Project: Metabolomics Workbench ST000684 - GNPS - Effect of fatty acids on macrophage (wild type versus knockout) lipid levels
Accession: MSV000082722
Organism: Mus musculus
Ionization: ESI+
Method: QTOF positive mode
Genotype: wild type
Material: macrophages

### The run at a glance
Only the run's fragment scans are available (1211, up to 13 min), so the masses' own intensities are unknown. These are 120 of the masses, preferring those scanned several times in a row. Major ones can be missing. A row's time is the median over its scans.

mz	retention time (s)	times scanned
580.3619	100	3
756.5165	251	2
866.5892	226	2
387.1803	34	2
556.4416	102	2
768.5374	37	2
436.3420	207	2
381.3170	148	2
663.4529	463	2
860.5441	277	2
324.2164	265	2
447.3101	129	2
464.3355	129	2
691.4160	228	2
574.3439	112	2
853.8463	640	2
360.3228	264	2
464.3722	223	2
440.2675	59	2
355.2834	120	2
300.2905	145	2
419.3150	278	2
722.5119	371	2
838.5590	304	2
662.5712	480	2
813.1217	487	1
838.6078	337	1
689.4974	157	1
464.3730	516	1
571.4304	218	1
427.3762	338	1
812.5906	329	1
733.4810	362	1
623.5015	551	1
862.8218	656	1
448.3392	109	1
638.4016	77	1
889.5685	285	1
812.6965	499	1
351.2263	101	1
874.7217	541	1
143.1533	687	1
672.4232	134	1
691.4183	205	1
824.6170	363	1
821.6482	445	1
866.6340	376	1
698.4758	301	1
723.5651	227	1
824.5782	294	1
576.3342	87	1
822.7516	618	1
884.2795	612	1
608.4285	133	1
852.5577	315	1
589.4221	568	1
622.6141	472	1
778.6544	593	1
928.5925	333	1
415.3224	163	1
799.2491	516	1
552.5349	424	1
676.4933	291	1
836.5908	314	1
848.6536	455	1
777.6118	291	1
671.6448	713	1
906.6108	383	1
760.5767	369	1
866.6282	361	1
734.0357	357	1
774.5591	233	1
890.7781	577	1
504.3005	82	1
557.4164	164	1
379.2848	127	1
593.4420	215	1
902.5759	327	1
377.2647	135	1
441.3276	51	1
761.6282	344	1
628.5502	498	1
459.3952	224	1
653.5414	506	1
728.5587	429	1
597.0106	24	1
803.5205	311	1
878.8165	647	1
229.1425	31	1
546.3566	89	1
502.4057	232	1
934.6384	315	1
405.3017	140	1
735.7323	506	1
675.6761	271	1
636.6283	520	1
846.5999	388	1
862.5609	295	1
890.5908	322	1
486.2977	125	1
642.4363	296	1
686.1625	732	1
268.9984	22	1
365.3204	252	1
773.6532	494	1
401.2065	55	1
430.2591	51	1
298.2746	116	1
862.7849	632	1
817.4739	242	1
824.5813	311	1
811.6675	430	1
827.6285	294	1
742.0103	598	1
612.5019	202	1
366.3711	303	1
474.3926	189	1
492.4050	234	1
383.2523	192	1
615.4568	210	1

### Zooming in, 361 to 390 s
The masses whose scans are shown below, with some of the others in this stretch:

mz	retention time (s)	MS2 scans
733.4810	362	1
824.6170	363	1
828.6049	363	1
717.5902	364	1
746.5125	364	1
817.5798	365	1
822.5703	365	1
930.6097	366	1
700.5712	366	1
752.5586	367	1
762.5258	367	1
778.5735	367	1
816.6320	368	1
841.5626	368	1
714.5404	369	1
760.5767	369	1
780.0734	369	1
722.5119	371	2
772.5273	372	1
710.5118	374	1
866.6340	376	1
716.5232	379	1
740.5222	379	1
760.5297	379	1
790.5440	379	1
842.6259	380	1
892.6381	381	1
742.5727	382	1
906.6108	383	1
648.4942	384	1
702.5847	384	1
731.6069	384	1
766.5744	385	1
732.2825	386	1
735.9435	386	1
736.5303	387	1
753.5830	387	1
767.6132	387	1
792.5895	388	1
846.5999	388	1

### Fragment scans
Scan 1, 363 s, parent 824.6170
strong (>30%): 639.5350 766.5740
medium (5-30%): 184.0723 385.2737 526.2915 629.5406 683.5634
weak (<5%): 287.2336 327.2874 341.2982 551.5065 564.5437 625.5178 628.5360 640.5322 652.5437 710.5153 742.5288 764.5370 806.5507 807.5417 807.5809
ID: Ion C47H87NO8P+, likely [M+H]+ of C47H86NO8P; structure open. Estimated probability 0.70.
Peak assignments: 184.0723: C5H15NO4P+ | 385.2737: C25H37O3+ | 526.2915: C27H45NO7P+ | 683.5634: C44H75O5+ | 766.5740: C44H81NO7P+

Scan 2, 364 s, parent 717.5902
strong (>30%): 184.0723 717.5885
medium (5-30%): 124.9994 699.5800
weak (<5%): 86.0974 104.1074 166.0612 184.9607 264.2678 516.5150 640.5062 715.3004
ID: Fragments are those of a sphingomyelin. Mass fits SM 35:1;O2, C40H81N2O6P, as [M+H]+.
Peak assignments: 124.9994: C2H6O4P+ | 184.0723: C5H15NO4P+ | 699.5800: C40H80N2O5P+ | 717.5885: C40H82N2O6P+ precursor

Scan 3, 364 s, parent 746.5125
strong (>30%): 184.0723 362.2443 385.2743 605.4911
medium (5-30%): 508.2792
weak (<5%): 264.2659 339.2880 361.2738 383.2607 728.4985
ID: The ion is C43H73NO7P+. Estimated probability 0.97. Likely class: Glycerophospholipids.
Peak assignments: 184.0723: C5H15NO4P+ | 362.2443: C18H37NO4P+ | 385.2743: C25H37O3+ | 508.2792: C27H43NO6P+ | 605.4911: C41H65O3+ | 728.4985: C43H71NO6P+

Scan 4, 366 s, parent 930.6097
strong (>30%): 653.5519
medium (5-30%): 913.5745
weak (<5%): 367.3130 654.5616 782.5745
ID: Level 3: PI 40:5 | C49H85O13P | [M+NH4]+.
Peak assignments: 653.5519: C43H73O4+ | 913.5745: C49H86O13P+

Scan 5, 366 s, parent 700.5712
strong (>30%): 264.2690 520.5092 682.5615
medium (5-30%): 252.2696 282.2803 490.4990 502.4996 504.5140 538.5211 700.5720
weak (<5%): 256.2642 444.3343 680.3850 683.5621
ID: [M+H]+ of HexCer 18:1;O2/16:0, C40H77NO8 (rule-based lipid annotation).
Peak assignments: 252.2696: C17H34N+ | 264.2690: C18H34N+ | 282.2803: C18H36NO+ | 490.4990: C33H64NO+ | 502.4996: C34H64NO+ | 504.5140: C34H66NO+ | 520.5092: C34H66NO2+ | 538.5211: C34H68NO3+ | 682.5615: C40H76NO7+ | 700.5720: C40H78NO8+ precursor

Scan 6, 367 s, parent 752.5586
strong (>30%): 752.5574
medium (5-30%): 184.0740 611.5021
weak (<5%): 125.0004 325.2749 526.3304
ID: Best ion formula, uncertain: C43H79NO7P+. Estimated probability 0.88. Likely class: Glycerophospholipids.
Peak assignments: 184.0740: C5H15NO4P+ | 526.3304: C28H49NO6P+ | 752.5574: C43H79NO7P+ precursor

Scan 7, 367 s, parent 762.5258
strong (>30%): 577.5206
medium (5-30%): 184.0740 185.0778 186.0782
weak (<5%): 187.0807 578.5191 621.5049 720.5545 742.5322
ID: PS 34:1, C40H76NO10P, [M+H]+; phosphatidylserine by its class-specific fragments.
Peak assignments: 577.5206: C37H69O4+

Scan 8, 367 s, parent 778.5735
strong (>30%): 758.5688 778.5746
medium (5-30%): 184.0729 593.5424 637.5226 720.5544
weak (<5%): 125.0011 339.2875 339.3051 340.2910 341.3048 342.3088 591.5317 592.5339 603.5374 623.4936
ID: The ion is best explained as C45H81NO7P+.
Peak assignments: 184.0729: C5H15NO4P+ | 591.5317: C38H71O4+ | 637.5226: C38H72NO4P+• | 778.5746: C45H81NO7P+ precursor

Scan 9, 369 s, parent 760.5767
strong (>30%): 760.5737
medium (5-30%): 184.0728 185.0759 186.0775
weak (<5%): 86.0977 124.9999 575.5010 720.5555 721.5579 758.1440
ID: Probably PC 34:2, C42H80NO8P, as [M+H]+. The selected precursor is its M+2 isotope peak. Estimated probability 0.86.

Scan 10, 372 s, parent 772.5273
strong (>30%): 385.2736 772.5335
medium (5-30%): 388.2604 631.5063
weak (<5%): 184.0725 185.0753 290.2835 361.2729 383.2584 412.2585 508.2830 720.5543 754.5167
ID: Precursor ion composition C45H75NO7P+; no structure assigned.
Peak assignments: 184.0725: C5H15NO4P+ | 361.2729: C23H37O3+ | 385.2736: C25H37O3+ | 388.2604: C20H39NO4P+ | 508.2830: C27H43NO6P+ | 754.5167: C45H73NO6P+ | 772.5335: C45H75NO7P+ precursor

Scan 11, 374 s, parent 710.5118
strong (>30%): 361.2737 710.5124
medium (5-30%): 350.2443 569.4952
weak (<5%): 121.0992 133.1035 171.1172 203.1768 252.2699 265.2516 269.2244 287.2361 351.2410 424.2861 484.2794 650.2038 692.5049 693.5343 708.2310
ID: Best ion formula, uncertain: C40H73NO7P+.
Peak assignments: 252.2699: C17H34N+ | 350.2443: C17H37NO4P+ | 361.2737: C23H37O3+ | 484.2794: C25H43NO6P+ | 569.4952: C38H65O3+ | 692.5049: C40H71NO6P+ | 710.5124: C40H73NO7P+ precursor

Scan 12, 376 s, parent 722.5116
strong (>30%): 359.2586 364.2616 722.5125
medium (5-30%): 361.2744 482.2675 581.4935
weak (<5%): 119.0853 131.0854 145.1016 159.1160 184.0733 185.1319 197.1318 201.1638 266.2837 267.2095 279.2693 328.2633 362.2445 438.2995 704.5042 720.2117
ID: Ion C41H73NO7P+, likely [M+H]+ of C41H72NO7P; structure open. Estimated probability 1.00. Likely class: Glycerophospholipids.
Peak assignments: 266.2837: C18H36N+ | 279.2693: C19H35O+ | 359.2586: C23H35O3+ | 361.2744: C23H37O3+ | 362.2445: C18H37NO4P+ | 482.2675: C25H41NO6P+ | 581.4935: C39H65O3+ | 704.5042: C41H71NO6P+ | 722.5125: C41H73NO7P+ precursor

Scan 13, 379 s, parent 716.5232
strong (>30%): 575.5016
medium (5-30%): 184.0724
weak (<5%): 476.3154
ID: Best ion formula, uncertain: C39H75NO8P+. Estimated probability 0.87. Likely class: Glycerophospholipids.
Peak assignments: 184.0724: C5H15NO4P+ | 575.5016: C37H67O4+

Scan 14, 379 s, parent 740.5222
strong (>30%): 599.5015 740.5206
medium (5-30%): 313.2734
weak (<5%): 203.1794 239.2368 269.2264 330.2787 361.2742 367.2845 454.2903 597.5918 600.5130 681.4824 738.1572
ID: Level 3: PE 36:4 | C41H74NO8P | [M+H]+.
Peak assignments: 313.2734: C19H37O3+ | 599.5015: C39H67O4+ | 740.5206: C41H75NO8P+ precursor

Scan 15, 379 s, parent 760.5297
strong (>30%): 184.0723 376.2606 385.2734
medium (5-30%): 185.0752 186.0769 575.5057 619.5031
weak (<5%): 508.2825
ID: The ion is C44H75NO7P+. Estimated probability 0.91. Likely class: Glycerophospholipids.
Peak assignments: 184.0723: C5H15NO4P+ | 376.2606: C19H39NO4P+ | 508.2825: C27H43NO6P+

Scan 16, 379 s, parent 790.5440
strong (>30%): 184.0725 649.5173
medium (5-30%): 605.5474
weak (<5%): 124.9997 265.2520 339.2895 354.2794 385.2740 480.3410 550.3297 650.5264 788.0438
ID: Best ion formula, uncertain: C45H77NO8P+. Estimated probability 0.83. Likely class: Glycerophospholipids.
Peak assignments: 184.0725: C5H15NO4P+ | 550.3297: C30H49NO6P+ | 605.5474: C39H73O4+ | 649.5173: C43H69O4+

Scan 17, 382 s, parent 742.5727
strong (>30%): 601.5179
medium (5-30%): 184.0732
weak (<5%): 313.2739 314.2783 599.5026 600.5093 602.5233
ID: Probably PC O-34:3, C42H80NO7P, as [M+H]+. This scan alone may not settle the call. Estimated probability 0.84.
Peak assignments: 184.0732: C5H15NO4P+ | 601.5179: C39H69O4+

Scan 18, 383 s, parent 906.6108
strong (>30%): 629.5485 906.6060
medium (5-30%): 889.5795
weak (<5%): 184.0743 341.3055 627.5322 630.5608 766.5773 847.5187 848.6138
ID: Level 3: PI 38:3 | C47H85O13P | [M+NH4]+.
Peak assignments: 341.3055: C21H41O3+ | 629.5485: C41H73O4+ | 889.5795: C47H86O13P+ | 906.6060: C47H89NO13P+ precursor

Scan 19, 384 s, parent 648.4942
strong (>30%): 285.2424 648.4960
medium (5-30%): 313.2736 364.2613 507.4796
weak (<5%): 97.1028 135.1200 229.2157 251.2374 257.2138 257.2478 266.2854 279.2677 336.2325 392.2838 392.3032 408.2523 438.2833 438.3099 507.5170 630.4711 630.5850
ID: Ion C35H71NO7P+, likely [M+H]+ of C35H70NO7P; structure open. Estimated probability 0.98. Likely class: Glycerophospholipids.
Peak assignments: 279.2677: C19H35O+ | 285.2424: C17H33O3+ | 313.2736: C19H37O3+ | 336.2325: C23H30NO+ | 364.2613: C18H39NO4P+ | 408.2523: C19H39NO6P+ | 507.4796: C33H63O3+ | 648.4960: C35H71NO7P+ precursor

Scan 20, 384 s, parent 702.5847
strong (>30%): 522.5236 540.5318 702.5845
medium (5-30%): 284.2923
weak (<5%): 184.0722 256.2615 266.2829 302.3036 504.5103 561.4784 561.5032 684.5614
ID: Probably HexCer 34:0;O2, C40H79NO8, as [M+H]+. Estimated probability 0.75.
Peak assignments: 522.5236: C34H68NO2+ | 540.5318: C34H70NO3+ | 702.5845: C40H80NO8+ precursor

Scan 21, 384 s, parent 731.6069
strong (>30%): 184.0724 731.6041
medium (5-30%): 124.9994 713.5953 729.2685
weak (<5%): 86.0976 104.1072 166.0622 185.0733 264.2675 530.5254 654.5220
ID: [M+H]+ of SM 36:1;O2, C41H83N2O6P (rule-based lipid annotation).
Peak assignments: 124.9994: C2H6O4P+ | 184.0724: C5H15NO4P+ | 713.5953: C41H82N2O5P+ | 731.6041: C41H84N2O6P+ precursor

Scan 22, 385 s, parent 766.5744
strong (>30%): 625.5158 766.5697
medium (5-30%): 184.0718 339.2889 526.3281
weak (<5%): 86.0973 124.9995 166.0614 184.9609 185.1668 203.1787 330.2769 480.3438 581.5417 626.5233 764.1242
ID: Lipid: PC O-36:5 (C44H80NO7P, [M+H]+).
Peak assignments: 124.9995: C2H6O4P+ | 339.2889: C21H39O3+ | 480.3438: C24H51NO6P+ | 526.3281: C28H49NO6P+ | 766.5697: C44H81NO7P+ precursor

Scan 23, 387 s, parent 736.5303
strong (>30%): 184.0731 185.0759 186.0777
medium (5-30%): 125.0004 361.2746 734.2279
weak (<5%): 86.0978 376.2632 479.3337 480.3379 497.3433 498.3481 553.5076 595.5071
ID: Lipid: PC O-34:6 (C42H74NO7P, [M+H]+).
Peak assignments: 125.0004: C2H6O4P+ | 184.0731: C5H15NO4P+ | 361.2746: C23H37O3+ | 376.2632: C26H34NO+

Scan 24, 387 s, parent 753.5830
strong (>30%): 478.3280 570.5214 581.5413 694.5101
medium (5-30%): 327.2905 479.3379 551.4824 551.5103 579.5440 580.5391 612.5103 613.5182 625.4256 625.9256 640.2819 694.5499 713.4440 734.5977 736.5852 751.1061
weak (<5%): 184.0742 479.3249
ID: Elutes with scan 21, and together they fit one molecule, C41H83N2O6P, as [M+H]+ there and [M+Na]+ here. Probably SM 36:1;O2, C41H83N2O6P, as [M+Na]+. This scan alone may not settle the call. Estimated probability 0.78.
Peak assignments: 479.3379: C25H49N2NaO3P+ | 551.5103: C32H68N2NaO3+ | 694.5101: C38H74NNaO6P+

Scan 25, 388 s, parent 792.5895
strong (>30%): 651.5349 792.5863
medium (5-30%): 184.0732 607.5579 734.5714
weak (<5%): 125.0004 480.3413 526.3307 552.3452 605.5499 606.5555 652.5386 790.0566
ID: Level 3: PC O-38:6 | C46H82NO7P | [M+H]+.
Peak assignments: 184.0732: C5H15NO4P+ | 552.3452: C30H51NO6P+ | 606.5555: C35H77NO4P+ | 792.5863: C46H83NO7P+ precursor

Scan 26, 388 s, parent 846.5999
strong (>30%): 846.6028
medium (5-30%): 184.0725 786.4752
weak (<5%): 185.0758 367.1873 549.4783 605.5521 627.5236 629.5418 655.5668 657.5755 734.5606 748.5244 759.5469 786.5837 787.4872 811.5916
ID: The ion is best explained as C49H85NO8P+.
Peak assignments: 184.0725: C5H15NO4P+ | 367.1873: C16H32O7P+ | 655.5668: C43H75O4+ | 734.5606: C47H77NO3P+ | 748.5244: C43H75NO7P+ | 846.6028: C49H85NO8P+ precursor

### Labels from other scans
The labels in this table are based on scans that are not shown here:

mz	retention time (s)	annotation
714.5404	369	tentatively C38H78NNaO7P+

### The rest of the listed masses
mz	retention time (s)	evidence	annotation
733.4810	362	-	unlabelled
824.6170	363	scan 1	probably C47H86NO8P [M+H]+
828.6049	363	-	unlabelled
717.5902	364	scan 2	SM 35:1;O2, C40H81N2O6P [M+H]+
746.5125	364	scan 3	C43H73NO7P+
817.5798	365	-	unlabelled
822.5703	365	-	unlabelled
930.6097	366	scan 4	PI 40:5, C49H85O13P [M+NH4]+
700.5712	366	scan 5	HexCer 18:1;O2/16:0, C40H77NO8 [M+H]+
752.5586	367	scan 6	tentatively C43H79NO7P+
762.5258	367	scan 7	PS 34:1, C40H76NO10P [M+H]+
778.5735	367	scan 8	C45H81NO7P+
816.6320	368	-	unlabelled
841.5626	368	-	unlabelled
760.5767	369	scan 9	perhaps an isotope peak of C42H81NO8P+
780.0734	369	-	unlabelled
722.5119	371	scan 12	probably C41H72NO7P [M+H]+
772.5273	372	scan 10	C45H75NO7P+
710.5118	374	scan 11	tentatively C40H73NO7P+
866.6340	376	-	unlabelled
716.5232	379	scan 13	tentatively C39H75NO8P+
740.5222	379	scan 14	PE 36:4, C41H74NO8P [M+H]+
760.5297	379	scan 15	C44H75NO7P+
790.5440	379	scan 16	tentatively C45H77NO8P+
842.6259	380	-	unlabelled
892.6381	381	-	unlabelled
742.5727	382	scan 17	likely PC O-34:3, C42H80NO7P [M+H]+
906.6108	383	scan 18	PI 38:3, C47H85O13P [M+NH4]+
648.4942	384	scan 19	probably C35H70NO7P [M+H]+
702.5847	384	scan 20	likely HexCer 34:0;O2, C40H79NO8 [M+H]+
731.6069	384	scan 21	SM 36:1;O2, C41H83N2O6P [M+H]+
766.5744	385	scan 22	PC O-36:5, C44H80NO7P [M+H]+
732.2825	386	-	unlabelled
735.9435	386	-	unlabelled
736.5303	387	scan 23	PC O-34:6, C42H74NO7P [M+H]+
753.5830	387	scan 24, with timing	probably [M+Na]+ of the molecule that gives 731.6069 (SM 36:1;O2)
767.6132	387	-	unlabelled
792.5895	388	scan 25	PC O-38:6, C46H82NO7P [M+H]+
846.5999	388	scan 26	C49H85NO8P+

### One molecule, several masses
- At 384 s, 2 masses probably come from one molecule, SM 36:1;O2 (C41H83N2O6P): 731.6069 [M+H]+ and 753.5830 [M+Na]+.